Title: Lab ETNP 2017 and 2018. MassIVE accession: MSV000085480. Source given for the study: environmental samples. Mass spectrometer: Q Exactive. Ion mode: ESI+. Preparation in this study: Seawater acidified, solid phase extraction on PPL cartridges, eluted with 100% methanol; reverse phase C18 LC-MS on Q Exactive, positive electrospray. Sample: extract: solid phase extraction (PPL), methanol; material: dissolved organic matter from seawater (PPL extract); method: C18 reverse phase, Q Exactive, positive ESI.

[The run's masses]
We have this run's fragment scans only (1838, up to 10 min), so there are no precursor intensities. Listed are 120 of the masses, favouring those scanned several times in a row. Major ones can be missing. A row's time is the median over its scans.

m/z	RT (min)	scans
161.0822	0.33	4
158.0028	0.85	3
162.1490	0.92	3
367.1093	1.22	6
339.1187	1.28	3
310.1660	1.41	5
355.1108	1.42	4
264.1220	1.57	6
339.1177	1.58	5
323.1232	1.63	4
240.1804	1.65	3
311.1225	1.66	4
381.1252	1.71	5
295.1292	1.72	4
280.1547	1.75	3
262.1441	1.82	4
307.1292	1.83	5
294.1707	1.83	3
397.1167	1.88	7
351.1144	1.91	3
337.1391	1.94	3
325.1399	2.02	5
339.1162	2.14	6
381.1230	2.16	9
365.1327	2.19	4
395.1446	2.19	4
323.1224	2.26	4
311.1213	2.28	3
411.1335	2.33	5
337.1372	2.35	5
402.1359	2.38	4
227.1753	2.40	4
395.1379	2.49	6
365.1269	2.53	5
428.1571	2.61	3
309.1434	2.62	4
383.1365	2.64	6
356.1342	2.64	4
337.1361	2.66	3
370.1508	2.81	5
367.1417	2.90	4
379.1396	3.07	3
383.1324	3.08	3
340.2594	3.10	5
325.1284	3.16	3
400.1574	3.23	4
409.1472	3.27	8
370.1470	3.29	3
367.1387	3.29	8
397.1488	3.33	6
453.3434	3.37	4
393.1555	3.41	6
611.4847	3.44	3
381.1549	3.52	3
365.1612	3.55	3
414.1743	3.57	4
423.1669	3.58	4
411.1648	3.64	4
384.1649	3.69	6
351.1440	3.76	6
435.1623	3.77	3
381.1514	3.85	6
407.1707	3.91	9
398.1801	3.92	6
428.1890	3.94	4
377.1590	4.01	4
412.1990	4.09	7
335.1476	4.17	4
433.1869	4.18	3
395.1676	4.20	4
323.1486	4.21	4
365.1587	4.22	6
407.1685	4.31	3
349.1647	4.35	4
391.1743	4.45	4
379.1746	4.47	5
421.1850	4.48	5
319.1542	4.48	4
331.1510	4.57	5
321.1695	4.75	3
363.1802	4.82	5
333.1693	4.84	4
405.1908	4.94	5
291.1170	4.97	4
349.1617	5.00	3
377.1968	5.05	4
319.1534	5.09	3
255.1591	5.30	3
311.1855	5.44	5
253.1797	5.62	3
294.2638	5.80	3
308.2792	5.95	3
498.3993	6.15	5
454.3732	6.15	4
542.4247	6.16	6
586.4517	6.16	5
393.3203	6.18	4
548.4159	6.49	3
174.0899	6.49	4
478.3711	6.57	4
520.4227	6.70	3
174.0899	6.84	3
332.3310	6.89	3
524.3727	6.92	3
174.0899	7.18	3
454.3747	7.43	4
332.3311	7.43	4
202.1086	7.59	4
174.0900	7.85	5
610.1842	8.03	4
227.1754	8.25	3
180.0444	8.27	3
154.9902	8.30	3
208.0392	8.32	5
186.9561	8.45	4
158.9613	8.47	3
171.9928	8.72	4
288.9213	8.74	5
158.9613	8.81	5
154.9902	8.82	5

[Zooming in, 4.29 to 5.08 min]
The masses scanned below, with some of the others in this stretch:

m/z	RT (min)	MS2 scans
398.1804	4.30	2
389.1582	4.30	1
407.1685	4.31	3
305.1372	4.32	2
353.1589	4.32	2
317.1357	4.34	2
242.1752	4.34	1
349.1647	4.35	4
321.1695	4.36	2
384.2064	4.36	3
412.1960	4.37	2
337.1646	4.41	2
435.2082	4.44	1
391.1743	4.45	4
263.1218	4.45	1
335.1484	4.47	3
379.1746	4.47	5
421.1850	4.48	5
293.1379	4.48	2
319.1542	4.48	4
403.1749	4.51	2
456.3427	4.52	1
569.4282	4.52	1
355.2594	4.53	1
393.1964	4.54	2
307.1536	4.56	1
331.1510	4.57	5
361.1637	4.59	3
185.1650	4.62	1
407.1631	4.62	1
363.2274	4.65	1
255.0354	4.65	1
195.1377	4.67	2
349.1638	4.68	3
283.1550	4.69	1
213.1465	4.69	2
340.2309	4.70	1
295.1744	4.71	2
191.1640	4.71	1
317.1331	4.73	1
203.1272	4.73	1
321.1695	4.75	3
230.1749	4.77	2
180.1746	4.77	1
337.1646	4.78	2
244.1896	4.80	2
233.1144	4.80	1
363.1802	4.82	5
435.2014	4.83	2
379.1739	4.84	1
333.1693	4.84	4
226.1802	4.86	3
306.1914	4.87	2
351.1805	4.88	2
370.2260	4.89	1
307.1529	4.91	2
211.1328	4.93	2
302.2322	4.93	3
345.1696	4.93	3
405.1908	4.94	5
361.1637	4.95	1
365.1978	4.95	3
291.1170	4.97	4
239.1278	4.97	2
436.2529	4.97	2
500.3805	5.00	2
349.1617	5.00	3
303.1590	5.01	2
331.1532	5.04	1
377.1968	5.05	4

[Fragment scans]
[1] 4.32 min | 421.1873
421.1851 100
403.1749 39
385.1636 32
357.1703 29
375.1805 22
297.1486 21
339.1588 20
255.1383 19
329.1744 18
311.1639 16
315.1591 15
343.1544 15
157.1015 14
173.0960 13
Likely formula C22H28O8 ([M+H]+, ion C22H29O8+). This scan alone may not settle the call. Confidence 0.84.
Annotated peaks:
157.1015 = C12H13+
173.0960 = C12H13O+
255.1383 = C17H19O2+
297.1486 = C19H21O3+
311.1639 = C20H23O3+
315.1591 = C19H23O4+
329.1744 = C20H25O4+ loss of C2H4O4
339.1588 = C21H23O4+
343.1544 = C20H23O5+ loss of C2H6O3
357.1703 = C21H25O5+ loss of CH2O2 + H2O
375.1805 = C21H27O6+ loss of CH2O2
385.1636 = C22H25O6+ loss of 2 H2O
403.1749 = C22H27O7+ loss of H2O
421.1851 = C22H29O8+ (precursor)

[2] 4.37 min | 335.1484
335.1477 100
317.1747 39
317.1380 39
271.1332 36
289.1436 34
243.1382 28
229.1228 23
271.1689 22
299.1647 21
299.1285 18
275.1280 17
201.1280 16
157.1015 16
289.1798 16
Likely formula C18H22O6 ([M+H]+, ion C18H23O6+). Confidence 0.73.
Annotated peaks:
157.1015 = C12H13+
201.1280 = C14H17O+
229.1228 = C15H17O2+
243.1382 = C16H19O2+ loss of C2H4O4
271.1332 = C17H19O3+ loss of CH2O2 + H2O
275.1280 = C16H19O4+ loss of C2H4O2
289.1436 = C17H21O4+ loss of CH2O2
299.1285 = C18H19O4+ loss of 2 H2O
317.1380 = C18H21O5+ loss of H2O
335.1477 = C18H23O6+ (precursor)

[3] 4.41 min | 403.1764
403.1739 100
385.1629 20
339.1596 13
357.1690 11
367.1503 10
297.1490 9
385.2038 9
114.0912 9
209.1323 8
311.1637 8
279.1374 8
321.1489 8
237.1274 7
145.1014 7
Appears at about the same time as scan 1, and together they fit one molecule, C22H28O8, as [M+H]+ there and [M+H-H2O]+ here. The ion is then C22H27O7+.
Annotated peaks:
145.1014 = C11H13+
209.1323 = C16H17+
237.1274 = C17H17O+
279.1374 = C19H19O2+
297.1490 = C19H21O3+
311.1637 = C20H23O3+ loss of C2H4O4
321.1489 = C21H21O3+
339.1596 = C21H23O4+ loss of CH2O2 + H2O
357.1690 = C21H25O5+ loss of CH2O2
385.1629 = C22H25O6+ loss of H2O
403.1739 = C22H27O7+ (precursor)

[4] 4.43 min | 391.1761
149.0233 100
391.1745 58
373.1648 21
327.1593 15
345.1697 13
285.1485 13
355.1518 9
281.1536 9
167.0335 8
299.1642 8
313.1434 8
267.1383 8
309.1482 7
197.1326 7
Likely formula C21H26O7 ([M+H]+, ion C21H27O7+). Confidence 0.75.
Ranked candidates for C21H26O7 [M+H]+:
Salvinorin B, COC(=O)C1CC(O)C(=O)C2C1(C)CCC1C(=O)OC(c3ccoc3)CC12C, p=0.24
C=C1CC23CC1(O)CCC2C12C=COC(O1)C(C)(C(=O)OC)C2C3C(=O)OC, p=0.10
CCOC(=O)C1CC(O)CC2C1C1CC3(OC(c4ccoc4)CC23C)C(=O)O1, p=0.06
something else, p=0.60
Annotated peaks:
149.0233 = C8H5O3+
167.0335 = C8H7O4+
197.1326 = C15H17+
267.1383 = C18H19O2+
281.1536 = C19H21O2+
285.1485 = C18H21O3+
299.1642 = C19H23O3+ loss of C2H4O4
309.1482 = C20H21O3+
313.1434 = C19H21O4+ loss of C2H6O3
327.1593 = C20H23O4+ loss of CH2O2 + H2O
345.1697 = C20H25O5+ loss of CH2O2
373.1648 = C21H25O6+ loss of H2O
391.1745 = C21H27O7+ (precursor)

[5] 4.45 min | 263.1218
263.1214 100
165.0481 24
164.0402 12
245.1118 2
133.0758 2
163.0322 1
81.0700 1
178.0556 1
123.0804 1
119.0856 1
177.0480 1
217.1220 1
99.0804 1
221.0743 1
Formula candidates: C14H19N2OS+, score 0.76. The first would be C14H18N2OS as [M+H]+. Under C14H19N2OS+: assigned product ions: 245.1118 C14H17N2S+, 165.0481 C8H9N2S+, 163.0322 C8H7N2S+, 133.0758 C8H9N2+, 123.0804 C8H11O+, 119.0856 C9H11+, 81.0700 C6H9+. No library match.

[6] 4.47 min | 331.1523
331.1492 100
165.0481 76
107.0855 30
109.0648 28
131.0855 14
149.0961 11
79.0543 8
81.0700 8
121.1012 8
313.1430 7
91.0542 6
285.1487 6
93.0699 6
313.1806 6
By mass alone: 149.0961 C10H13O+, 131.0855 C10H11+, 121.1012 C9H13+, 109.0648 C7H9O+, 107.0855 C8H11+, 93.0699 C7H9+, 91.0542 C7H7+, 81.0700 C6H9+, 79.0543 C6H7+. No formula scored well. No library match.

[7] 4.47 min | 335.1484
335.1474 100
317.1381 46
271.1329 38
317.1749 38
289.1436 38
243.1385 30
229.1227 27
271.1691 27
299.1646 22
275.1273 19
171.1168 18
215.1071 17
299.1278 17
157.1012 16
Likely formula C18H22O6 ([M+H]+, ion C18H23O6+). Confidence 0.73.
Annotated peaks:
157.1012 = C12H13+
171.1168 = C13H15+
215.1071 = C14H15O2+
229.1227 = C15H17O2+
243.1385 = C16H19O2+ loss of C2H4O4
271.1329 = C17H19O3+ loss of CH2O2 + H2O
275.1273 = C16H19O4+ loss of C2H4O2
289.1436 = C17H21O4+ loss of CH2O2
299.1278 = C18H19O4+ loss of 2 H2O
317.1381 = C18H21O5+ loss of H2O
335.1474 = C18H23O6+ (precursor)

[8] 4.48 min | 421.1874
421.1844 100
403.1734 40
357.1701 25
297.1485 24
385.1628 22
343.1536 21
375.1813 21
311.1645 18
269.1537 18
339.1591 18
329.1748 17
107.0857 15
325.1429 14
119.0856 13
Likely formula C22H28O8 ([M+H]+, ion C22H29O8+). Confidence 0.87.
Annotated peaks:
107.0857 = C8H11+
119.0856 = C9H11+
269.1537 = C18H21O2+
297.1485 = C19H21O3+
311.1645 = C20H23O3+
325.1429 = C20H21O4+
329.1748 = C20H25O4+ loss of C2H4O4
339.1591 = C21H23O4+
343.1536 = C20H23O5+ loss of C2H6O3
357.1701 = C21H25O5+ loss of CH2O2 + H2O
375.1813 = C21H27O6+ loss of CH2O2
403.1734 = C22H27O7+ loss of H2O
421.1844 = C22H29O8+ (precursor)

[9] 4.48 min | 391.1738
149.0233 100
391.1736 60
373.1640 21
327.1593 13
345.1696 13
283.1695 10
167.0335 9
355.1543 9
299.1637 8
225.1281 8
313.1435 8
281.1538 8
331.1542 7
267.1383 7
Likely formula C21H26O7 ([M+H]+, ion C21H27O7+). Confidence 0.81.
Annotated peaks:
149.0233 = C8H5O3+
167.0335 = C8H7O4+
225.1281 = C16H17O+
267.1383 = C18H19O2+
281.1538 = C19H21O2+
283.1695 = C19H23O2+
299.1637 = C19H23O3+ loss of C2H4O4
313.1435 = C19H21O4+ loss of C2H6O3
327.1593 = C20H23O4+ loss of CH2O2 + H2O
331.1542 = C19H23O5+ loss of C2H4O2
345.1696 = C20H25O5+ loss of CH2O2
355.1543 = C21H23O5+ loss of 2 H2O
373.1640 = C21H25O6+ loss of H2O
391.1736 = C21H27O7+ (precursor)

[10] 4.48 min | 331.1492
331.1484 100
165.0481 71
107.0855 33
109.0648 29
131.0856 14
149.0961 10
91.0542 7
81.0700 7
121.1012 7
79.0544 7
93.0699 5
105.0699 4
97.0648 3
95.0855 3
Best ion formula, uncertain: C18H23N2O2S+. Confidence 0.65.
Annotated peaks:
79.0544 = C6H7+
81.0700 = C6H9+
91.0542 = C7H7+
93.0699 = C7H9+
95.0855 = C7H11+
97.0648 = C6H9O+
105.0699 = C8H9+
107.0855 = C8H11+
109.0648 = C7H9O+
121.1012 = C9H13+
131.0856 = C10H11+
149.0961 = C10H13O+
165.0481 = C8H9N2S+
331.1484 = C18H23N2O2S+ (precursor)

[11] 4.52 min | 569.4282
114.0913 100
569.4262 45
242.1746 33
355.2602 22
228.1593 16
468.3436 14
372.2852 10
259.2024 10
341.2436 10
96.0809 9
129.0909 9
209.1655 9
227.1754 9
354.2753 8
Likely formula C30H56N4O6 ([M+H]+, ion C30H57N4O6+). Confidence 0.97. Likely class: Fatty Acyls.
Ranked candidates for C30H56N4O6 [M+H]+:
CCCCC(=O)NCCCCCC(=O)NCCCCCC(=O)NCCCCCC(=O)NCCCCCC(=O)OC (in silico), p=0.14
something else, p=0.86
Annotated peaks:
96.0809 = C6H10N+
114.0913 = C6H12NO+
129.0909 = C7H13O2+
209.1655 = C12H21N2O+
227.1754 = C12H23N2O2+
228.1593 = C12H22NO3+
242.1746 = C13H24NO3+
259.2024 = C13H27N2O3+
341.2436 = C18H33N2O4+
354.2753 = C19H36N3O3+
355.2602 = C19H35N2O4+
372.2852 = C19H38N3O4+
468.3436 = C25H46N3O5+
569.4262 = C30H57N4O6+ (precursor)

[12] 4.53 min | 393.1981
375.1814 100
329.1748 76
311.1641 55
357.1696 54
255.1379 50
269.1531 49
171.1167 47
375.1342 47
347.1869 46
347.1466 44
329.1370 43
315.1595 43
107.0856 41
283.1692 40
Likely calcium adduct ion: CaC17H36NO4Cl+. Confidence 0.60.

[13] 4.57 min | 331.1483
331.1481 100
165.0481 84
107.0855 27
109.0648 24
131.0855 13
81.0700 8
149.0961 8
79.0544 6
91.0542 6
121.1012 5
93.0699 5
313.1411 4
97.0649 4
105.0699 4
Best ion formula, uncertain: C18H23N2O2S+. Confidence 0.65.
Annotated peaks:
79.0544 = C6H7+
81.0700 = C6H9+
91.0542 = C7H7+
93.0699 = C7H9+
97.0649 = C6H9O+
105.0699 = C8H9+
107.0855 = C8H11+
109.0648 = C7H9O+
121.1012 = C9H13+
131.0855 = C10H11+
149.0961 = C10H13O+
165.0481 = C8H9N2S+
331.1481 = C18H23N2O2S+ (precursor)

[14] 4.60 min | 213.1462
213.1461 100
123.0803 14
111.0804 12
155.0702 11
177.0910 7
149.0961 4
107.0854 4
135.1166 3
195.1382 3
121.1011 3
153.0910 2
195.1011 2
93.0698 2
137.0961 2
Composition C10H22NaO3+; not identified further. Another ion of the same compound would help confirm this.

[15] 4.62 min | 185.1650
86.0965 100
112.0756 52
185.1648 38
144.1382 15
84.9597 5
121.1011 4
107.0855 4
Composition C10H21N2O+; not identified further. Confidence 1.00.
Annotated peaks:
86.0965 = C5H12N+ loss of C5H9NO
112.0756 = C6H10NO+ loss of C4H11N
144.1382 = C8H18NO+ loss of C2H3N
185.1648 = C10H21N2O+ (precursor)

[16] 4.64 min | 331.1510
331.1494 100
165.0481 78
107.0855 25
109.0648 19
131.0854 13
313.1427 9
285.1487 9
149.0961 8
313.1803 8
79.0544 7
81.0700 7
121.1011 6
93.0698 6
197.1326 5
By mass alone: 149.0961 C10H13O+, 131.0854 C10H11+, 121.1011 C9H13+, 109.0648 C7H9O+, 107.0855 C8H11+, 93.0698 C7H9+, 81.0700 C6H9+, 79.0544 C6H7+. No formula scored well. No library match.

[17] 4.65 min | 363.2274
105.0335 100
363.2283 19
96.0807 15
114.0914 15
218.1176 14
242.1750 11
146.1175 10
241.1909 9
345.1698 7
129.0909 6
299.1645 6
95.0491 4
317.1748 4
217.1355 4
Likely formula C20H30N2O4 ([M+H]+, ion C20H31N2O4+). Confidence 0.99.
Ranked candidates for C20H30N2O4 [M+H]+:
COC(=O)CCCCCNC(=O)CCCCCNC(=O)c1ccccc1 (in silico), p=0.10
something else, p=0.90
Annotated peaks:
95.0491 = C6H7O+
96.0807 = C6H10N+
105.0335 = C7H5O+
114.0914 = C6H12NO+
129.0909 = C7H13O2+
146.1175 = C7H16NO2+
218.1176 = C13H16NO2+
241.1909 = C13H25N2O2+
242.1750 = C13H24NO3+
299.1645 = C19H23O3+
317.1748 = C19H25O4+ loss of CH6N2
363.2283 = C20H31N2O4+ (precursor)

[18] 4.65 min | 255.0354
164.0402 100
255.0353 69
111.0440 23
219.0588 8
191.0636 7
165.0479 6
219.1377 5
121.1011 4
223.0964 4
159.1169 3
Best ion formula, uncertain: C11H12ClN2OS+. Confidence 0.57.
Annotated peaks:
164.0402 = C8H8N2S+•
165.0479 = C8H9N2S+ loss of C3H3ClO
191.0636 = C10H11N2S+ loss of CHClO
219.0588 = C11H11N2OS+ loss of HCl
255.0353 = C11H12ClN2OS+ (precursor)

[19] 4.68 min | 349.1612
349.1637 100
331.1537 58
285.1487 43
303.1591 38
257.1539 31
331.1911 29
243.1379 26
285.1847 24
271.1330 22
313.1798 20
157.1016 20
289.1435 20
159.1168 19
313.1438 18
Likely calcium adduct ion: CaC14H31NO4S+. Confidence 0.56.

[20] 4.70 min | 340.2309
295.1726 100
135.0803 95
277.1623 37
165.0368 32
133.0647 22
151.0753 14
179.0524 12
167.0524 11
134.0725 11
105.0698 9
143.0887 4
Composition C19H34NO2S+; not identified further. Confidence 0.91.
Annotated peaks:
105.0698 = C8H9+
133.0647 = C9H9O+
134.0725 = C9H10O+•
135.0803 = C9H11O+
151.0753 = C9H11O2+
165.0368 = C9H9OS+
167.0524 = C9H11OS+
179.0524 = C10H11OS+
277.1623 = C17H25OS+
295.1726 = C17H27O2S+ loss of C2H7N

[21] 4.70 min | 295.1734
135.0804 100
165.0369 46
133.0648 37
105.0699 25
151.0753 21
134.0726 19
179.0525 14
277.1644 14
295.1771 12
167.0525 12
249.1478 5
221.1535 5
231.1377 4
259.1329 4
Best ion formula, uncertain: C17H27O2S+. Confidence 0.79.
Annotated peaks:
105.0699 = C8H9+
133.0648 = C9H9O+
134.0726 = C9H10O+•
135.0804 = C9H11O+
151.0753 = C9H11O2+
165.0369 = C9H9OS+
167.0525 = C9H11OS+
179.0525 = C10H11OS+
221.1535 = C14H21O2+ loss of C3H6S
231.1377 = C15H19O2+

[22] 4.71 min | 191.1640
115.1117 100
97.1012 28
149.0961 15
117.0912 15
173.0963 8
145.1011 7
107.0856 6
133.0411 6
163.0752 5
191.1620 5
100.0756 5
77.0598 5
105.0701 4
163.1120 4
Likely formula C10H22O3 ([M+H]+, ion C10H23O3+). Confidence 0.96. Likely class: Organooxygen compounds.
Ranked candidates for C10H22O3 [M+H]+:
1-(1-butoxypropan-2-yloxy)propan-2-ol, CCCCOCC(C)OCC(C)O, p=0.22
something else, p=0.78
Annotated peaks:
77.0598 = C3H9O2+
97.1012 = C7H13+
107.0856 = C8H11+
115.1117 = C7H15O+ loss of C3H8O2
117.0912 = C6H13O2+ loss of C4H10O
191.1620 = C10H23O3+ (precursor)

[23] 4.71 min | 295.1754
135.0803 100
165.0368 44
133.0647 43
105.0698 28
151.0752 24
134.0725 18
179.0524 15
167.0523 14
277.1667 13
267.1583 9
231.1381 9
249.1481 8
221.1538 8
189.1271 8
No formula scored well. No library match.

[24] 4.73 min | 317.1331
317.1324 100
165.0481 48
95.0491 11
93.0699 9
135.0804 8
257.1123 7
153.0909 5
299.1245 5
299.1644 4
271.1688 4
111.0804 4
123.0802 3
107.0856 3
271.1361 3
Mass differences fit C2H4O2 to 257.1123. By mass alone: 135.0804 C9H11O+, 123.0802 C8H11O+, 111.0804 C7H11O+, 107.0856 C8H11+, 95.0491 C6H7O+, 93.0699 C7H9+. No formula scored well. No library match.

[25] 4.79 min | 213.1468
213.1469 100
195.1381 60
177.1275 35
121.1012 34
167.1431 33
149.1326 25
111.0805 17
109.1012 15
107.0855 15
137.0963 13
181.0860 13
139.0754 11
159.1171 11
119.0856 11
Appears at about the same time as scan 22, and together they fit one molecule, C10H22O3, as [M+H]+ there and [M+Na]+ here. So this ion is probably C10H22NaO3+.

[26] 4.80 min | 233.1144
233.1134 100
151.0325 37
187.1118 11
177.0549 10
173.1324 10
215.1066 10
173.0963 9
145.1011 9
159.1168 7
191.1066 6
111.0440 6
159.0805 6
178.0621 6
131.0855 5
Composition C12H18NaO3+; not identified further. Another ion of the same compound would help confirm this.

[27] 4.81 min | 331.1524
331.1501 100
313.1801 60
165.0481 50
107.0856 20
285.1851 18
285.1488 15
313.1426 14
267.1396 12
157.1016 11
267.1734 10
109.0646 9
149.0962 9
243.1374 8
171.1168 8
Mass differences fit H2O to 313.1426. By mass alone: 171.1168 C13H15+, 157.1016 C12H13+, 149.0962 C10H13O+, 109.0646 C7H9O+, 107.0856 C8H11+. No formula scored well. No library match.

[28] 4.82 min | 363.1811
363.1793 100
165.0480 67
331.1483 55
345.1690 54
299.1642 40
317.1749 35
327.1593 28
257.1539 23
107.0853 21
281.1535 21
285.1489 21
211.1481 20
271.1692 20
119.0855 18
Likely formula C20H26O6 ([M+H]+, ion C20H27O6+). Confidence 0.74.
Annotated peaks:
107.0853 = C8H11+
119.0855 = C9H11+
211.1481 = C16H19+
257.1539 = C17H21O2+
271.1692 = C18H23O2+ loss of C2H4O4
281.1535 = C19H21O2+
285.1489 = C18H21O3+ loss of C2H6O3
299.1642 = C19H23O3+ loss of CH2O2 + H2O
317.1749 = C19H25O4+ loss of CH2O2
327.1593 = C20H23O4+ loss of 2 H2O
345.1690 = C20H25O5+ loss of H2O
363.1793 = C20H27O6+ (precursor)

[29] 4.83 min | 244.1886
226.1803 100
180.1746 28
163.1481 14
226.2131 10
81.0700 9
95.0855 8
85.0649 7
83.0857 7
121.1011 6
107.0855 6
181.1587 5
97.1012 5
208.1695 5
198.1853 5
No formula scored well. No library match.

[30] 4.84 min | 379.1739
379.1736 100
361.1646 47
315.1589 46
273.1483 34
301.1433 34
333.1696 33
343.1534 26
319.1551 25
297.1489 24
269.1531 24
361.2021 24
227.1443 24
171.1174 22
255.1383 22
Likely formula C20H26O7 ([M+H]+, ion C20H27O7+). Confidence 0.85.
Annotated peaks:
171.1174 = C13H15+
255.1383 = C17H19O2+
269.1531 = C18H21O2+
273.1483 = C17H21O3+
297.1489 = C19H21O3+
301.1433 = C18H21O4+ loss of C2H6O3
315.1589 = C19H23O4+ loss of CH2O2 + H2O
319.1551 = C18H23O5+ loss of C2H4O2
333.1696 = C19H25O5+ loss of CH2O2
343.1534 = C20H23O5+ loss of 2 H2O
361.1646 = C20H25O6+ loss of H2O
379.1736 = C20H27O7+ (precursor)

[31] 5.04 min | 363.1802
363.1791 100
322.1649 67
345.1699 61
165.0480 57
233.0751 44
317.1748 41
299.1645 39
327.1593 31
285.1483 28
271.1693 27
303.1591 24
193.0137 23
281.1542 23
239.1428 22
Likely formula C20H26O6 ([M+H]+, ion C20H27O6+). Confidence 0.87.
Annotated peaks:
193.0137 = C9H5O5+
239.1428 = C17H19O+
271.1693 = C18H23O2+ loss of C2H4O4
281.1542 = C19H21O2+
285.1483 = C18H21O3+ loss of C2H6O3
299.1645 = C19H23O3+ loss of CH2O2 + H2O
303.1591 = C18H23O4+ loss of C2H4O2
317.1748 = C19H25O4+ loss of CH2O2
327.1593 = C20H23O4+ loss of 2 H2O
345.1699 = C20H25O5+ loss of H2O
363.1791 = C20H27O6+ (precursor)

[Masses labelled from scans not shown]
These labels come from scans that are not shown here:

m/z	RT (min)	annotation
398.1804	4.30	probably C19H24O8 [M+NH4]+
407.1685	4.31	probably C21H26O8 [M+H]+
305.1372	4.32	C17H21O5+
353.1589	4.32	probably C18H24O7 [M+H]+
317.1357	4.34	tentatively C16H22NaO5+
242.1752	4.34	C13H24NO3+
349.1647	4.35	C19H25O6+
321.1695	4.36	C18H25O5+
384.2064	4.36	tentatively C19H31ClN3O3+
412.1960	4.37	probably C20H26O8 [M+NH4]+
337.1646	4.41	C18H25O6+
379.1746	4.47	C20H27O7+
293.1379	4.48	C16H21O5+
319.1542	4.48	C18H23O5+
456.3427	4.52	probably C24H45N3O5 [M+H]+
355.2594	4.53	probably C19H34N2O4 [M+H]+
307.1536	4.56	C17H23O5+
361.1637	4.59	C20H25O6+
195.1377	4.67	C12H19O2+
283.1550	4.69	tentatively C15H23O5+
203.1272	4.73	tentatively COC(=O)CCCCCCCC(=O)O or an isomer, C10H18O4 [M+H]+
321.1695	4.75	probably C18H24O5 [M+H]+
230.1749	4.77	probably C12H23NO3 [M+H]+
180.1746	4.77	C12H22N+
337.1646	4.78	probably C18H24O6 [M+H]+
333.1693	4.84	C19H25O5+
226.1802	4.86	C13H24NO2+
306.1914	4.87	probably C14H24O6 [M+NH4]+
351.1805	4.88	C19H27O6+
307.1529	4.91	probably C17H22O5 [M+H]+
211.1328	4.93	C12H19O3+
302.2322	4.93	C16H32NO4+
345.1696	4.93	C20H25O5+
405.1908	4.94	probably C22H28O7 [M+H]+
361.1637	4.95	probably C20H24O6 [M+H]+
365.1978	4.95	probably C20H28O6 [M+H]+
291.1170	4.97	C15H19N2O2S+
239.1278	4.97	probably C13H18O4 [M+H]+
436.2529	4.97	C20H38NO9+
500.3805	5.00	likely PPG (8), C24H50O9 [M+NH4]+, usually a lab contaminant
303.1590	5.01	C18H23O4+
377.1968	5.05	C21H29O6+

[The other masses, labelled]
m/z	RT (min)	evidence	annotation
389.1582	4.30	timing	probably [M+H-H2O]+ of the molecule that gives 407.1685 (C21H26O8)
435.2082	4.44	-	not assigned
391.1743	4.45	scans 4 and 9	probably C21H26O7 [M+H]+
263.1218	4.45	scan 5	not assigned
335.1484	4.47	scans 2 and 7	probably C18H22O6 [M+H]+
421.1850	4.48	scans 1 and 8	probably C22H28O8 [M+H]+
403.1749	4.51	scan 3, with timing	probably [M+H-H2O]+ of the molecule that gives 421.1850 (C22H28O8)
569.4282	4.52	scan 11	probably C30H56N4O6 [M+H]+
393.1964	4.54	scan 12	probably a calcium adduct ion
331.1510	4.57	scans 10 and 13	tentatively C18H23N2O2S+
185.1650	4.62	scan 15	C10H21N2O+
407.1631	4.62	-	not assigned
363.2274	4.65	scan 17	probably C20H30N2O4 [M+H]+
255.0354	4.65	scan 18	tentatively C11H12ClN2OS+
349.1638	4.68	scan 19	probably a calcium adduct ion
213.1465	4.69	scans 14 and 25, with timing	probably [M+Na]+ of the molecule that gives 191.1640 (C10H22O3)
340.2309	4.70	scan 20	C19H34NO2S+
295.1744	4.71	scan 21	tentatively C17H27O2S+
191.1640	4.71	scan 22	probably C10H22O3 [M+H]+
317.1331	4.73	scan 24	not assigned
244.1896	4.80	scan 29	not assigned
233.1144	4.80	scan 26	probably C12H18NaO3+
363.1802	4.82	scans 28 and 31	probably C20H26O6 [M+H]+
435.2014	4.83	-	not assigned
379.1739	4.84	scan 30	probably C20H26O7 [M+H]+
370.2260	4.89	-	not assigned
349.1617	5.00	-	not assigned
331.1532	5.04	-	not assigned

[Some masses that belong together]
- At 4.31 min, 2 masses probably come from one molecule, C21H26O8: 407.1685 [M+H]+ and 389.1582 [M+H-H2O]+.
- At 4.48 min, 2 masses probably come from one molecule, C22H28O8: 421.1850 [M+H]+ and 403.1749 [M+H-H2O]+.
- At 4.71 min, 2 masses probably come from one molecule, C10H22O3: 191.1640 [M+H]+ and 213.1465 [M+Na]+.